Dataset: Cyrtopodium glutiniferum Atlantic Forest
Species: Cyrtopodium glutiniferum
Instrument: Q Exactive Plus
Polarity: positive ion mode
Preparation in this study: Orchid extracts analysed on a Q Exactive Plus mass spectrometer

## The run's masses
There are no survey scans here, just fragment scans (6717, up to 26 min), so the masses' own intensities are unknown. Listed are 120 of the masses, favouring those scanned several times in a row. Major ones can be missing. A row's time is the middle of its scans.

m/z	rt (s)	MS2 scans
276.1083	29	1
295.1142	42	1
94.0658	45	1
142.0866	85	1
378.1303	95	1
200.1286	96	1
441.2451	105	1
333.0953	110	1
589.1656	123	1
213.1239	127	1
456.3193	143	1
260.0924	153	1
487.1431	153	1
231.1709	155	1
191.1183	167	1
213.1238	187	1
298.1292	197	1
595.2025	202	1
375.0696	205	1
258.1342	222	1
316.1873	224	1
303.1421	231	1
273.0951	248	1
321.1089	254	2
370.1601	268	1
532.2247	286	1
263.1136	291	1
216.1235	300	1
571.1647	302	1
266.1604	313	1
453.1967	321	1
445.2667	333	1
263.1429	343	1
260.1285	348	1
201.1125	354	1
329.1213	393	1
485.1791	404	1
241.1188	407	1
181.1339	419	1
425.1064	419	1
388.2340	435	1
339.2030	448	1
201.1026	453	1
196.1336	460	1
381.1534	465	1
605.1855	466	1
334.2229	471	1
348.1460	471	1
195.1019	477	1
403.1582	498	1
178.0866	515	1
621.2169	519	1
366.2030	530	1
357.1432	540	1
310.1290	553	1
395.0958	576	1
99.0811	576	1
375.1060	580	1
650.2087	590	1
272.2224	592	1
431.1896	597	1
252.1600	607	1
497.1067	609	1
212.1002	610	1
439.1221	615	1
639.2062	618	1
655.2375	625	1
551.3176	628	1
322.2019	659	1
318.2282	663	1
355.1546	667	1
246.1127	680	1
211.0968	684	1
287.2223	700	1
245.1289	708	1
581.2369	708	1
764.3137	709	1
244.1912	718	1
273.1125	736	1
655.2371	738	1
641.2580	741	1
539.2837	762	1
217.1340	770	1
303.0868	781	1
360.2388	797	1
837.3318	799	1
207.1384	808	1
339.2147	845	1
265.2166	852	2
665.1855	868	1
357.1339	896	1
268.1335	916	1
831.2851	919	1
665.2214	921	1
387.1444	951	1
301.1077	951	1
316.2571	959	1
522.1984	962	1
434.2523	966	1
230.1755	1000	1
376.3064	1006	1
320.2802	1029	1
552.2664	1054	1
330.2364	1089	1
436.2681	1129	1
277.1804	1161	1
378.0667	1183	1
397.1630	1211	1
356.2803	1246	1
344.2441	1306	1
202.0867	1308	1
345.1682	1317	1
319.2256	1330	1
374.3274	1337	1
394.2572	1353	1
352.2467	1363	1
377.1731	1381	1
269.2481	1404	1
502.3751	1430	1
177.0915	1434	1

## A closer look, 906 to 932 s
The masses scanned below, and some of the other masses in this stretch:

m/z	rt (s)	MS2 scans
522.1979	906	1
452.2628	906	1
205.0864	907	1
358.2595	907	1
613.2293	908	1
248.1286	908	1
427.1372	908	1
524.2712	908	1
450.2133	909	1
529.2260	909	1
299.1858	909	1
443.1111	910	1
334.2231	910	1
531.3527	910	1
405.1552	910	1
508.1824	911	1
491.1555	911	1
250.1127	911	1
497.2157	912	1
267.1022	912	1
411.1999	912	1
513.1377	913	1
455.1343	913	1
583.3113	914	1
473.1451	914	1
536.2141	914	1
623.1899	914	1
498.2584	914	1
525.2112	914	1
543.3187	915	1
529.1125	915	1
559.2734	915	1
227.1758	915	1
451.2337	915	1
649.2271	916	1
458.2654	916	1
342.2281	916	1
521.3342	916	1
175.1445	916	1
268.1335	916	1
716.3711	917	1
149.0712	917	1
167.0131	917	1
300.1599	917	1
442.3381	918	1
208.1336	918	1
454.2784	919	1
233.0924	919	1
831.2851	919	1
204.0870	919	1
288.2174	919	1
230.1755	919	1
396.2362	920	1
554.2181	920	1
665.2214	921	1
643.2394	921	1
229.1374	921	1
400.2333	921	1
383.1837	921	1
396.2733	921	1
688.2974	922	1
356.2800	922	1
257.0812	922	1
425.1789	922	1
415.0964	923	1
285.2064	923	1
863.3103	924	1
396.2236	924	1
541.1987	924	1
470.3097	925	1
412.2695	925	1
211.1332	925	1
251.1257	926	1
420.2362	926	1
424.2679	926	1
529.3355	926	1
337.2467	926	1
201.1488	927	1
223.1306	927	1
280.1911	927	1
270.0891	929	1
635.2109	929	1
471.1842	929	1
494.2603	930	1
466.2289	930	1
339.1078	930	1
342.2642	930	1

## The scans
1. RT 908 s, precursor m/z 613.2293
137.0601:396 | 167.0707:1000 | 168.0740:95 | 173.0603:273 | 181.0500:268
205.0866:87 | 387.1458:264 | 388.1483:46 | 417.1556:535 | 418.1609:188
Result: Best ion formula, uncertain: C32H37O12+. Class: Furanoid lignans.
Peaks:
  417.1556: C22H25O8+
  387.1458: C21H23O7+
  205.0866: C12H13O3+
  181.0500: C9H9O4+
  173.0603: C11H9O2+
  167.0707: C9H11O3+
  137.0601: C8H9O2+

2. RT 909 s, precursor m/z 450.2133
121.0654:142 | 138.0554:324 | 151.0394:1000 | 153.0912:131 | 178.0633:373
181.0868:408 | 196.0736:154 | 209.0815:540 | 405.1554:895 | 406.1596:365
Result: Best ion formula, uncertain: C23H32NO8+.
Peaks:
  209.0815: C11H13O4+
  196.0736: C10H12O4+•
  181.0868: C10H13O3+
  178.0633: C10H10O3+•
  153.0912: C9H13O2+
  151.0394: C8H7O3+
  121.0654: C8H9O+

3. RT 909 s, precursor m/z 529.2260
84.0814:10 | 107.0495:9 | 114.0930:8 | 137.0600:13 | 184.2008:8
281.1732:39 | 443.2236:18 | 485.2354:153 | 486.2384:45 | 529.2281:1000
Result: Composition C23H38NaO12+; not identified further. Another ion of the same compound would help confirm this.

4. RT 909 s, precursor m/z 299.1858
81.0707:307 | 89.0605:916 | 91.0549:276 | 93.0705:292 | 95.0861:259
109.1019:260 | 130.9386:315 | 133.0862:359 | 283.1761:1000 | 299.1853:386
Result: Best ion formula, uncertain: C16H27O5+.
Peaks:
  299.1853: C16H27O5+ precursor
  133.0862: C6H13O3+
  109.1019: C8H13+
  95.0861: C7H11+
  93.0705: C7H9+
  91.0549: C7H7+
  89.0605: C4H9O2+
  81.0707: C6H9+

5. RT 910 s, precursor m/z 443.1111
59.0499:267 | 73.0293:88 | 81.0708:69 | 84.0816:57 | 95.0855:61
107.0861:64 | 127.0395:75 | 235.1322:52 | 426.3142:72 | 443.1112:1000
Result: Fragments with one fitting formula: 127.0395 C6H7O3+, 107.0861 C8H11+, 84.0816 C5H10N+, 81.0708 C6H9+, 73.0293 C3H5O2+, 59.0499 C3H7O+. Possible markers: 84.0816 (lysine or pipecolate immonium).

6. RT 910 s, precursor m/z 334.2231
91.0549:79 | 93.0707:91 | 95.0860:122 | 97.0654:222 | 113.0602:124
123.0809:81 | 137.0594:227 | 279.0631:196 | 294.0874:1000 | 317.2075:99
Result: Best ion formula, uncertain: C16H32NO6+. The call may need more than this one scan. Much of the strong signal is not assigned to this ion.

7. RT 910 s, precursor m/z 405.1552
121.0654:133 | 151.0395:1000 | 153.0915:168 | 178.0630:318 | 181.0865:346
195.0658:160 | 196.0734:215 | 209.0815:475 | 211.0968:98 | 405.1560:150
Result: C21H25O8+; most likely C21H24O8 as [M+H]+. No structure assigned.
Peaks:
  405.1560: C21H25O8+ precursor
  211.0968: C11H15O4+
  209.0815: C11H13O4+
  196.0734: C10H12O4+•
  195.0658: C10H11O4+
  181.0865: C10H13O3+
  178.0630: C10H10O3+•
  153.0915: C9H13O2+
  151.0395: C8H7O3+
  121.0654: C8H9O+

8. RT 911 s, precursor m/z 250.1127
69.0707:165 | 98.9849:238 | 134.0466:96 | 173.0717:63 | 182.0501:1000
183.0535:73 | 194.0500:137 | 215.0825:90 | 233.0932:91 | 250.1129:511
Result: [M+H]+ of C11H15N5S; best candidate, uncertain: N-(3-methylbut-2-enyl)-2-methylsulfanyl-7H-purin-6-amine, CSc1nc(NCC=C(C)C)c2[nH]cnc2n1.
Peaks:
  250.1129: C11H16N5S+ precursor
  194.0500: C7H8N5S+ (C4H8 lost)
  182.0501: C6H8N5S+ (C5H8 lost)
  134.0466: C5H4N5+
  69.0707: C5H9+
Structure candidates for C11H15N5S [M+H]+, most likely first:
  N-(3-methylbut-2-enyl)-2-methylsulfanyl-7H-purin-6-amine, CSc1nc(NCC=C(C)C)c2[nH]cnc2n1: 58%
  something else: 42%

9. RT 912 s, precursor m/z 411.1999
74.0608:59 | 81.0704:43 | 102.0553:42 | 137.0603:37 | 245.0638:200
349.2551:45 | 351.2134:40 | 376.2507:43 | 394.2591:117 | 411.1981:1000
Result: Fragments with one fitting formula: 102.0553 C4H8NO2+, 81.0704 C6H9+, 74.0608 C3H8NO+.

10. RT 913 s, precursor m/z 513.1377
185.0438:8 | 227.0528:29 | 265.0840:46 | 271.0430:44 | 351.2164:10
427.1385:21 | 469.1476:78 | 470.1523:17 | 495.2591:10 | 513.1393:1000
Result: C24H26NaO11+; most likely C24H26O11 as [M+Na]+. No structure assigned.

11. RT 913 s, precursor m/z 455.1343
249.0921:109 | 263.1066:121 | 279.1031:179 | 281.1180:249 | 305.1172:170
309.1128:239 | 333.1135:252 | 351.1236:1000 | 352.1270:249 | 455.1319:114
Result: Best ion formula, uncertain: C24H23O9+.

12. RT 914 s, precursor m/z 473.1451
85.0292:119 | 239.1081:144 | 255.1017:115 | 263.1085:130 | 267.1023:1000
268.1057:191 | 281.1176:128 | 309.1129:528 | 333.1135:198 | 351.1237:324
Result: C24H25O10+; most likely C24H24O10 as [M+H]+. No structure assigned.
Peaks:
  351.1237: C21H19O5+
  333.1135: C21H17O4+
  267.1023: C17H15O3+
  263.1085: C18H15O2+
  239.1081: C16H15O2+
  85.0292: C4H5O2+

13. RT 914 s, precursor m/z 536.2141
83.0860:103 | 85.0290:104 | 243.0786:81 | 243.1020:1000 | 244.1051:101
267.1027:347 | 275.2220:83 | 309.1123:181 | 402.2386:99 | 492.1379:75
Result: C26H34NO11+; most likely C26H30O11 as [M+NH4]+. No structure assigned.
Peaks:
  267.1027: C17H15O3+
  243.1020: C15H15O3+
  85.0290: C4H5O2+
  83.0860: C6H11+

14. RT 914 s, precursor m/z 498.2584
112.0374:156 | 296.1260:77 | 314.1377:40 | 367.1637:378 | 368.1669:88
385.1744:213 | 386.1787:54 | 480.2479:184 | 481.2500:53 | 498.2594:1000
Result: C25H37N3NaO6+; most likely C25H37N3O6 as [M+Na]+. No structure assigned.

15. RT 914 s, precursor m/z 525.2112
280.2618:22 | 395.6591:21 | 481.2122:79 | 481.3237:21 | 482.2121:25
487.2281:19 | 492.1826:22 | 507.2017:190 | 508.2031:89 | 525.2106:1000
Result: Best ion formula, uncertain: C27H34NaO9+. A better scan would help confirm this.

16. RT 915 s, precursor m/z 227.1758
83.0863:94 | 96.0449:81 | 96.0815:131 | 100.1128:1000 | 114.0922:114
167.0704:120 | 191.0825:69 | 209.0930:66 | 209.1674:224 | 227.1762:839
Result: Best ion formula, uncertain: C12H23N2O2+.
Peaks:
  227.1762: C12H23N2O2+ precursor
  114.0922: C6H12NO+
  100.1128: C6H14N+
  96.0815: C6H10N+
  96.0449: C5H6NO+
  83.0863: C6H11+

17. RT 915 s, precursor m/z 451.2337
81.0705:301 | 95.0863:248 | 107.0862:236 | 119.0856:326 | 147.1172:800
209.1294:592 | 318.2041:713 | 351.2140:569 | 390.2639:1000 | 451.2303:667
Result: Fragments with one fitting formula: 107.0862 C8H11+, 95.0863 C7H11+, 81.0705 C6H9+.

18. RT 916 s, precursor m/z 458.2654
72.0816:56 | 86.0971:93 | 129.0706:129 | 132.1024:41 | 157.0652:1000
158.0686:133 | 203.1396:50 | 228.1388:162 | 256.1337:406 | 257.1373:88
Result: C25H36N3O5+; most likely C25H35N3O5 as [M+H]+. No structure assigned.
Peaks:
  256.1337: C16H18NO2+
  228.1388: C15H18NO+
  203.1396: C9H19N2O3+
  157.0652: C11H9O+
  132.1024: C6H14NO2+
  129.0706: C10H9+
  86.0971: C5H12N+
  72.0816: C4H10N+

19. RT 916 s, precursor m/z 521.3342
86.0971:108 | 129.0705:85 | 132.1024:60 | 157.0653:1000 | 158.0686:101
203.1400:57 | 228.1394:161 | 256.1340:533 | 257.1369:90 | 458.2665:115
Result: Candidate ion formulas, none certain: C27H45N4O6+, score 0.17. Fragments with one fitting formula: 157.0653 C11H9O+, 132.1024 C6H14NO2+, 129.0705 C10H9+, 86.0971 C5H12N+.

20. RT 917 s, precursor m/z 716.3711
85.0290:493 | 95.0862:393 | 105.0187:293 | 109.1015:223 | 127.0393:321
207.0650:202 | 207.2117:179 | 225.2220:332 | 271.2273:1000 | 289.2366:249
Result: C31H58NO17+; most likely C31H54O17 as [M+NH4]+. No structure assigned.
Peaks:
  225.2220: C15H29O+
  207.2117: C15H27+
  127.0393: C6H7O3+
  109.1015: C8H13+
  105.0187: C3H5O4+
  95.0862: C7H11+
  85.0290: C4H5O2+

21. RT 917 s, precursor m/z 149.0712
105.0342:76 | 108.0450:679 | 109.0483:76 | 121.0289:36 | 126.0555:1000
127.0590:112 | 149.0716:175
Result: Best ion formula, uncertain: C8H9N2O+. Much of the strong signal is not assigned to this ion.

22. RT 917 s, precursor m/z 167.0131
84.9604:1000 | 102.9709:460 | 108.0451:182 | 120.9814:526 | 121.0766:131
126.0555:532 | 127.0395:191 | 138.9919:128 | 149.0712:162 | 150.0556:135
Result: Likely calcium adduct ion: CaC5H7N2O2+.

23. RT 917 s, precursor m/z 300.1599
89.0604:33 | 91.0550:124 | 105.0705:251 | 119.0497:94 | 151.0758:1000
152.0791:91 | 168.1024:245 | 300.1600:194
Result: C18H22NO3+; most likely C18H21NO3 as [M+H]+. No structure assigned. Class: Phenols.
Peaks:
  300.1600: C18H22NO3+ precursor
  168.1024: C9H14NO2+
  151.0758: C9H11O2+
  119.0497: C8H7O+
  105.0705: C8H9+
  91.0550: C7H7+

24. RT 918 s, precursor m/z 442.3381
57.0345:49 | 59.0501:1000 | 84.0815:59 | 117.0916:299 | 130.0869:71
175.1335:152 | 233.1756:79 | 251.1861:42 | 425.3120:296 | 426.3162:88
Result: Likely PPG (7), CC(O)COC(C)COC(C)COC(C)COC(C)COC(C)COC(C)CO (C21H44O8, [M+NH4]+). Class: Organooxygen compounds.
Peaks:
  251.1861: C12H27O5+
  233.1756: C12H25O4+
  175.1335: C9H19O3+
  117.0916: C6H13O2+
  59.0501: C3H7O+
  57.0345: C3H5O+
Structure candidates for C21H44O8 [M+NH4]+, most likely first:
  PPG (7), CC(O)COC(C)COC(C)COC(C)COC(C)COC(C)COC(C)CO: 84%
  CC(O)COCC(C)OCC(C)OCC(C)OCC(C)OCC(C)OCC(C)O: 3%
  something else: 13%

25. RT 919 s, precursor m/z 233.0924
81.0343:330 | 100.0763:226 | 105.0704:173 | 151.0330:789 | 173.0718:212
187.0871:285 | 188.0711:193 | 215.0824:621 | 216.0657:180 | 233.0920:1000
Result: Best ion formula, uncertain: C12H13N2O3+.
Peaks:
  233.0920: C12H13N2O3+ precursor
  215.0824: C12H11N2O2+ (H2O lost)
  188.0711: C11H10NO2+ (CH3NO lost)
  187.0871: C11H11N2O+ (CH2O2 lost)
  173.0718: C10H9N2O+ (C2H4O2 lost)
  105.0704: C8H9+
  81.0343: C5H5O+
Structure candidates for C12H12N2O3 [M+H]+, most likely first:
  4-(4-oxo-3,4-dihydroquinazolin-2-yl)butanoic acid, O=C(O)CCCc1nc2ccccc2c(=O)[nH]1: 14%
  something else: 86%

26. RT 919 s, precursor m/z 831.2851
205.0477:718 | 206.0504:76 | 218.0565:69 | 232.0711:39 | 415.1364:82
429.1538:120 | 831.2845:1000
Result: C42H48NaO16+; most likely C42H48O16 as [M+Na]+. No structure assigned.
Peaks:
  831.2845: C42H48NaO16+ precursor
  429.1538: C21H26NaO8+
  415.1364: C29H19O3+
  205.0477: C9H10NaO4+
Structure candidates for C42H48O16 [M+Na]+, most likely first:
  COc1cc(C(O)C(CO)Oc2c(OC)cc(C(O)C(CO)Oc3c(OC)cc(C4Oc5c(OC)cc(C=CC=O)cc5C4CO)cc3OC)cc2OC)ccc1O: 28%
  COc1cc(C(O)C(CO)Oc2c(OC)cc(C3Oc4c(OC)cc(C=CC=O)cc4C3CO)cc2OC)ccc1OC(CO)C(O)c1cc(OC)c(O)c(OC)c1 (in silico): 8%
  something else: 64%

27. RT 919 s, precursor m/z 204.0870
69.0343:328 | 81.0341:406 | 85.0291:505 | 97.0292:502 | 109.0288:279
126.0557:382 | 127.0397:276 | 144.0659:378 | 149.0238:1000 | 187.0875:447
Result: Composition C8H14NO5+; not identified further.
Peaks:
  144.0659: C6H10NO3+ (C2H4O2 lost)
  127.0397: C6H7O3+ (C2H7NO2 lost)
  126.0557: C6H8NO2+ (C2H6O3 lost)
  109.0288: C6H5O2+
  97.0292: C5H5O2+
  85.0291: C4H5O2+
  81.0341: C5H5O+
  69.0343: C4H5O+

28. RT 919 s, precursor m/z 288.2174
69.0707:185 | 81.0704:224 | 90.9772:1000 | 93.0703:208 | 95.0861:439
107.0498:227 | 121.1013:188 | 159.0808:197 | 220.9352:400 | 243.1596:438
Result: Best ion formula, uncertain: C15H30NO4+.
Peaks:
  243.1596: C13H23O4+ (C2H7N lost)
  121.1013: C9H13+
  107.0498: C7H7O+
  95.0861: C7H11+
  93.0703: C7H9+
  81.0704: C6H9+
  69.0707: C5H9+

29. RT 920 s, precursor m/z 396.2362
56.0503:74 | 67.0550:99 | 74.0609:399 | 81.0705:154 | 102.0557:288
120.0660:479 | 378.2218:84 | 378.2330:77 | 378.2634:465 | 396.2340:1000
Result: C19H35NNaO6+; most likely C19H35NO6 as [M+Na]+. No structure assigned.
Peaks:
  396.2340: C19H35NNaO6+ precursor
  120.0660: C4H10NO3+
  102.0557: C4H8NO2+
  81.0705: C6H9+
  74.0609: C3H8NO+
  67.0550: C5H7+
  56.0503: C3H6N+
Structure candidates for C19H35NO6 [M+Na]+, most likely first:
  O=C(O)CCCCCCCCCCCCCCC(=O)NC(CO)C(=O)O (in silico): 10%
  3-hydroxytetradecanoyl glutamic acid, CCCCCCCCCCCC(O)CC(=O)NC(CCC(=O)O)C(=O)O (in silico): 3%
  something else: 87%

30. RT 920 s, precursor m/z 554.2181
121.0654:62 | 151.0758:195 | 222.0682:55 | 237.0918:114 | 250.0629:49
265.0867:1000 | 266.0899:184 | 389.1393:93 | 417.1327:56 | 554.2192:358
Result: Best ion formula, uncertain: C33H32NO7+.
Peaks:
  554.2192: C33H32NO7+ precursor
  265.0867: C17H13O3+
  237.0918: C16H13O2+
  151.0758: C9H11O2+
  121.0654: C8H9O+

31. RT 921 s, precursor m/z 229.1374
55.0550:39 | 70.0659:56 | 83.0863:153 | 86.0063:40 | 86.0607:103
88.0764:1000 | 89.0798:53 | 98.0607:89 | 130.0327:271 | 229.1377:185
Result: Likely N-cyclohexylmorpholine-4-carbothioamide, S=C(NC1CCCCC1)N1CCOCC1 (C11H20N2OS, [M+H]+).
Peaks:
  229.1377: C11H21N2OS+ precursor
  130.0327: C5H8NOS+ (piece *C(=S)N1CCOCC1)
  98.0607: C5H8NO+
  88.0764: C4H10NO+ (piece *N1CCOCC1)
  86.0607: C4H8NO+ (piece *N1CCOCC1)
  86.0063: C3H4NS+
  83.0863: C6H11+ (piece *C1CCCCC1)
  70.0659: C4H8N+
Structure candidates for C11H20N2OS [M+H]+, most likely first:
  N-cyclohexylmorpholine-4-carbothioamide, S=C(NC1CCCCC1)N1CCOCC1: 71%
  something else: 29%

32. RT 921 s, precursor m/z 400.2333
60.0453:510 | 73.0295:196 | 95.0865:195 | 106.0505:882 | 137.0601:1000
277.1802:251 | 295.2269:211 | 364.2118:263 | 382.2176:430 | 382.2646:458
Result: Fragments with one fitting formula: 106.0505 C3H8NO3+, 95.0865 C7H11+.

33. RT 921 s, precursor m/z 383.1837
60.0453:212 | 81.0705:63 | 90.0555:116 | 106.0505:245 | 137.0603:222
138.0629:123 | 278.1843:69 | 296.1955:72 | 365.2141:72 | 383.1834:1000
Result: Fragments with one fitting formula: 106.0505 C3H8NO3+, 90.0555 C3H8NO2+, 81.0705 C6H9+.

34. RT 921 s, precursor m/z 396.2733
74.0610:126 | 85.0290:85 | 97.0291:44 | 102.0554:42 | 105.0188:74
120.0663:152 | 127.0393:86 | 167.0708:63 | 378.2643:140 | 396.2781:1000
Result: Best ion formula, uncertain: C22H38NO5+.
Peaks:
  396.2781: C22H38NO5+ precursor
  167.0708: C9H11O3+
  127.0393: C6H7O3+
  120.0663: C4H10NO3+
  105.0188: C3H5O4+
  102.0554: C4H8NO2+
  97.0291: C5H5O2+
  85.0290: C4H5O2+
  74.0610: C3H8NO+

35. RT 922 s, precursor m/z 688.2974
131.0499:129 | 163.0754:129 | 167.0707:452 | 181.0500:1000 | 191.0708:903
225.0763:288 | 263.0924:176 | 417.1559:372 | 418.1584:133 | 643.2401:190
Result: C35H46NO13+; most likely C35H42O13 as [M+NH4]+. No structure assigned. Class: Furanoid lignans.
Peaks:
  417.1559: C22H25O8+
  263.0924: C14H15O5+
  225.0763: C11H13O5+
  191.0708: C11H11O3+
  181.0500: C9H9O4+
  167.0707: C9H11O3+
  163.0754: C10H11O2+
  131.0499: C9H7O+

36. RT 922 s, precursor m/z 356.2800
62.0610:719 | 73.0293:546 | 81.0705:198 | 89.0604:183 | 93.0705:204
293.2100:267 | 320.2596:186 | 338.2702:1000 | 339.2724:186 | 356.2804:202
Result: C20H38NO4+; most likely C20H37NO4 as [M+H]+. No structure assigned.
Peaks:
  356.2804: C20H38NO4+ precursor
  338.2702: C20H36NO3+ (H2O lost)
  320.2596: C20H34NO2+ (2 H2O lost)
  93.0705: C7H9+
  81.0705: C6H9+
  73.0293: C3H5O2+
  62.0610: C2H8NO+

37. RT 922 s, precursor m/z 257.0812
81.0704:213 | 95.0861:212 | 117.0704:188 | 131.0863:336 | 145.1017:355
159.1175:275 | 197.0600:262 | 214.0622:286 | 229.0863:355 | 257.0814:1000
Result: Composition C15H13O4+; not identified further.

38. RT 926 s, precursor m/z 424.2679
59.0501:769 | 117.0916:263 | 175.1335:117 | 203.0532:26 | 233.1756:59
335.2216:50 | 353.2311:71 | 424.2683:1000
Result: Composition C21H39NNaO6+; not identified further. Another ion of the same compound would help confirm this.
Peaks:
  424.2683: C21H39NNaO6+ precursor
  353.2311: C18H34NaO5+ (C3H5NO lost)
  335.2216: C18H32NaO4+ (C3H7NO2 lost)
  233.1756: C12H25O4+
  175.1335: C9H19O3+
  117.0916: C6H13O2+
  59.0501: C3H7O+

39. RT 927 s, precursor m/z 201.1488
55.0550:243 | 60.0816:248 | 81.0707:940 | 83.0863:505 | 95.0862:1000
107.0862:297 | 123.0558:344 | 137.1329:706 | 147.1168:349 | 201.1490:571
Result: C11H21O3+; most likely C11H20O3 as [M+H]+. No structure assigned.
Peaks:
  201.1490: C11H21O3+ precursor
  147.1168: C11H15+ (3 H2O lost)
  137.1329: C10H17+ (CH2O2 + H2O lost)
  107.0862: C8H11+
  95.0862: C7H11+
  83.0863: C6H11+
  81.0707: C6H9+
  55.0550: C4H7+

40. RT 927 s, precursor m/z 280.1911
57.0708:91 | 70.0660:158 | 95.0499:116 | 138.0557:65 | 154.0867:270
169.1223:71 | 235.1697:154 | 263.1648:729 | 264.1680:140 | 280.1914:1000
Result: C16H26NO3+; most likely C16H25NO3 as [M+H]+. No structure assigned.
Peaks:
  280.1914: C16H26NO3+ precursor
  263.1648: C16H23O3+ (NH3 lost)
  235.1697: C15H23O2+ (CH3NO lost)
  169.1223: C10H17O2+
  154.0867: C8H12NO2+
  138.0557: C7H8NO2+
  95.0499: C6H7O+
  70.0660: C4H8N+
  57.0708: C4H9+
Structure candidates for C16H25NO3 [M+H]+, most likely first:
  CCCCCCCc1cc(O)c(C2CCCN2)c(=O)o1 (in silico): 10%
  CCCCCCCC1=CC(=O)C2C(=O)NCCCC2O1 (in silico): 3%
  something else: 87%

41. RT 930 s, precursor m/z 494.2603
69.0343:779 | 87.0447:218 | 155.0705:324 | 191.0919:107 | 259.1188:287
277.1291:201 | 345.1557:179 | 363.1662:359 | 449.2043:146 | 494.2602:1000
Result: C22H40NO11+; most likely C22H36O11 as [M+NH4]+. No structure assigned.
Peaks:
  494.2602: C22H40NO11+ precursor
  449.2043: C20H33O11+ (C2H7N lost)
  363.1662: C16H27O9+
  345.1557: C16H25O8+
  277.1291: C12H21O7+
  259.1188: C12H19O6+
  191.0919: C8H15O5+
  155.0705: C8H11O3+
  87.0447: C4H7O2+
  69.0343: C4H5O+
Structure candidates for C22H36O11 [M+NH4]+, most likely first:
  CCOC(=O)CC(C)OC(=O)CC(C)OC(=O)CC(C)OC(=O)CC(C)OC(=O)CC(C)O (in silico): 22%
  something else: 78%

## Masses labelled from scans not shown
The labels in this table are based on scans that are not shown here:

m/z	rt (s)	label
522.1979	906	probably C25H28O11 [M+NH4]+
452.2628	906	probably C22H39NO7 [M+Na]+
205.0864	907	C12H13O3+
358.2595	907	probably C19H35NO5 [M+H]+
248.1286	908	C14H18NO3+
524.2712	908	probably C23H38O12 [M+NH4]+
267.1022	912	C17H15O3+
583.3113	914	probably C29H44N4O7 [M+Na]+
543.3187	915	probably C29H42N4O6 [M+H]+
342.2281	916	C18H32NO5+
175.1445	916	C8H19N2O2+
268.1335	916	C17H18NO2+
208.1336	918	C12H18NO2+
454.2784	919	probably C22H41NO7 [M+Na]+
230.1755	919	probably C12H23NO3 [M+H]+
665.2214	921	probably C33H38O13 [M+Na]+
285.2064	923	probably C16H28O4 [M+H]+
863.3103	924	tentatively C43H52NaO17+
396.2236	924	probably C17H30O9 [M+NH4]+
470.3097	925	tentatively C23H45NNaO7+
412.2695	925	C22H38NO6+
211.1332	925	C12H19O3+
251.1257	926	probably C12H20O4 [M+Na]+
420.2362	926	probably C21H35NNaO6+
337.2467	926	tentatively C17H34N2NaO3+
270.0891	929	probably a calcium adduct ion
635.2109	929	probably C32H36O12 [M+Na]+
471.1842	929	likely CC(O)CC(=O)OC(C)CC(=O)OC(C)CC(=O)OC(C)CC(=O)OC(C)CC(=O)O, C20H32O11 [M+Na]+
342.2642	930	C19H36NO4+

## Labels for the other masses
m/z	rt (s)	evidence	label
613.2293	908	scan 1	tentatively C32H37O12+
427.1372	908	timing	probably [M+Na]+ of the molecule that gives 405.1552 (C21H24O8)
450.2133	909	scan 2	tentatively C23H32NO8+
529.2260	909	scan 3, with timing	probably [M+Na]+ of the molecule that gives 524.2712 (C23H38O12)
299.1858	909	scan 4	tentatively C16H27O5+
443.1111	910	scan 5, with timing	probably [M+K]+ of the molecule that gives 405.1552 (C21H24O8)
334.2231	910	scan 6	tentatively C16H32NO6+ (the spectrum may be mixed)
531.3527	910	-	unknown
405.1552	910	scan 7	probably C21H24O8 [M+H]+
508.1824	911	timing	probably [M+NH4]+ of the molecule that gives 513.1377 (C24H26O11)
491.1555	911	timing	probably [M+H]+ of the molecule that gives 513.1377 (C24H26O11)
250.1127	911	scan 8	tentatively N-(3-methylbut-2-enyl)-2-methylsulfanyl-7H-purin-6-amine, C11H15N5S [M+H]+
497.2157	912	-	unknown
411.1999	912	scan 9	unknown
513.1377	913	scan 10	probably C24H26O11 [M+Na]+
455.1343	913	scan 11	tentatively C24H23O9+
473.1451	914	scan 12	probably C24H24O10 [M+H]+
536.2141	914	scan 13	probably C26H30O11 [M+NH4]+
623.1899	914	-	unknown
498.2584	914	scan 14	probably C25H37N3O6 [M+Na]+
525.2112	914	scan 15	tentatively C27H34NaO9+
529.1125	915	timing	probably [M+K]+ of the molecule that gives 513.1377 (C24H26O11)
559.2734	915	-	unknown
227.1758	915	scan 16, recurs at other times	tentatively C12H23N2O2+ (perhaps background, or a peak's tail)
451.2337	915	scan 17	unknown
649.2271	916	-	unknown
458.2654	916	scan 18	probably C25H35N3O5 [M+H]+
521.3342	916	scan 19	unknown
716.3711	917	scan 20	probably C31H54O17 [M+NH4]+
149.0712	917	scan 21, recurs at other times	tentatively C8H9N2O+ (the spectrum may be mixed) (perhaps background, or a peak's tail)
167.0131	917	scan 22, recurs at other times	probably a calcium adduct ion (perhaps background, or a peak's tail)
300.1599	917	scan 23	probably C18H21NO3 [M+H]+
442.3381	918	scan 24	likely PPG (7), C21H44O8 [M+NH4]+, usually a lab contaminant
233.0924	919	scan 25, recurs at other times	tentatively C12H13N2O3+ (perhaps background, or a peak's tail)
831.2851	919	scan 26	probably C42H48O16 [M+Na]+
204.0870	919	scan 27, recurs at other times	C8H14NO5+ (perhaps background, or a peak's tail)
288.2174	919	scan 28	tentatively C15H30NO4+
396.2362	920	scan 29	probably C19H35NO6 [M+Na]+
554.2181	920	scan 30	tentatively C33H32NO7+
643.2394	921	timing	probably [M+H]+ of the molecule that gives 665.2214 (C33H38O13)
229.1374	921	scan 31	likely N-cyclohexylmorpholine-4-carbothioamide, C11H20N2OS [M+H]+, usually a lab contaminant
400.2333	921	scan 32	unknown
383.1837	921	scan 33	unknown
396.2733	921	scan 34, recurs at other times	tentatively C22H38NO5+ (perhaps background, or a peak's tail)
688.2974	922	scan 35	probably C35H42O13 [M+NH4]+
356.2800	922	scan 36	probably C20H37NO4 [M+H]+
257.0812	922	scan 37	probably C15H13O4+
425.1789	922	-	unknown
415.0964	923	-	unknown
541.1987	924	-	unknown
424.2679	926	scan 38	probably C21H39NNaO6+
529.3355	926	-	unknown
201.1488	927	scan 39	probably C11H20O3 [M+H]+
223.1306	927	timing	probably [M+Na]+ of the molecule that gives 201.1488 (C11H20O3)
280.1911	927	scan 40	probably C16H25NO3 [M+H]+
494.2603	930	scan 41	probably C22H36O11 [M+NH4]+
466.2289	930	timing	probably [M+NH4]+ of the molecule that gives 471.1842 (C20H32O11)
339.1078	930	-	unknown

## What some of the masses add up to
- At 908 s, 2 masses probably come from one molecule, C23H38O12: 524.2712 [M+NH4]+ and 529.2260 [M+Na]+.
- At 910 s, 3 masses probably come from one molecule, C21H24O8: 405.1552 [M+H]+, 427.1372 [M+Na]+ and 443.1111 [M+K]+.
- At 913 s, 4 masses probably come from one molecule, C24H26O11: 513.1377 [M+Na]+, 491.1555 [M+H]+, 508.1824 [M+NH4]+ and 529.1125 [M+K]+.
- At 921 s, 2 masses probably come from one molecule, C33H38O13: 665.2214 [M+Na]+ and 643.2394 [M+H]+.
- At 927 s, 2 masses probably come from one molecule, C11H20O3: 201.1488 [M+H]+ and 223.1306 [M+Na]+.
- At 929 s, 2 masses probably come from one molecule, likely CC(O)CC(=O)OC(C)CC(=O)OC(C)CC(=O)OC(C)CC(=O)OC(C)CC(=O)O (C20H32O11): 471.1842 [M+Na]+ and 466.2289 [M+NH4]+.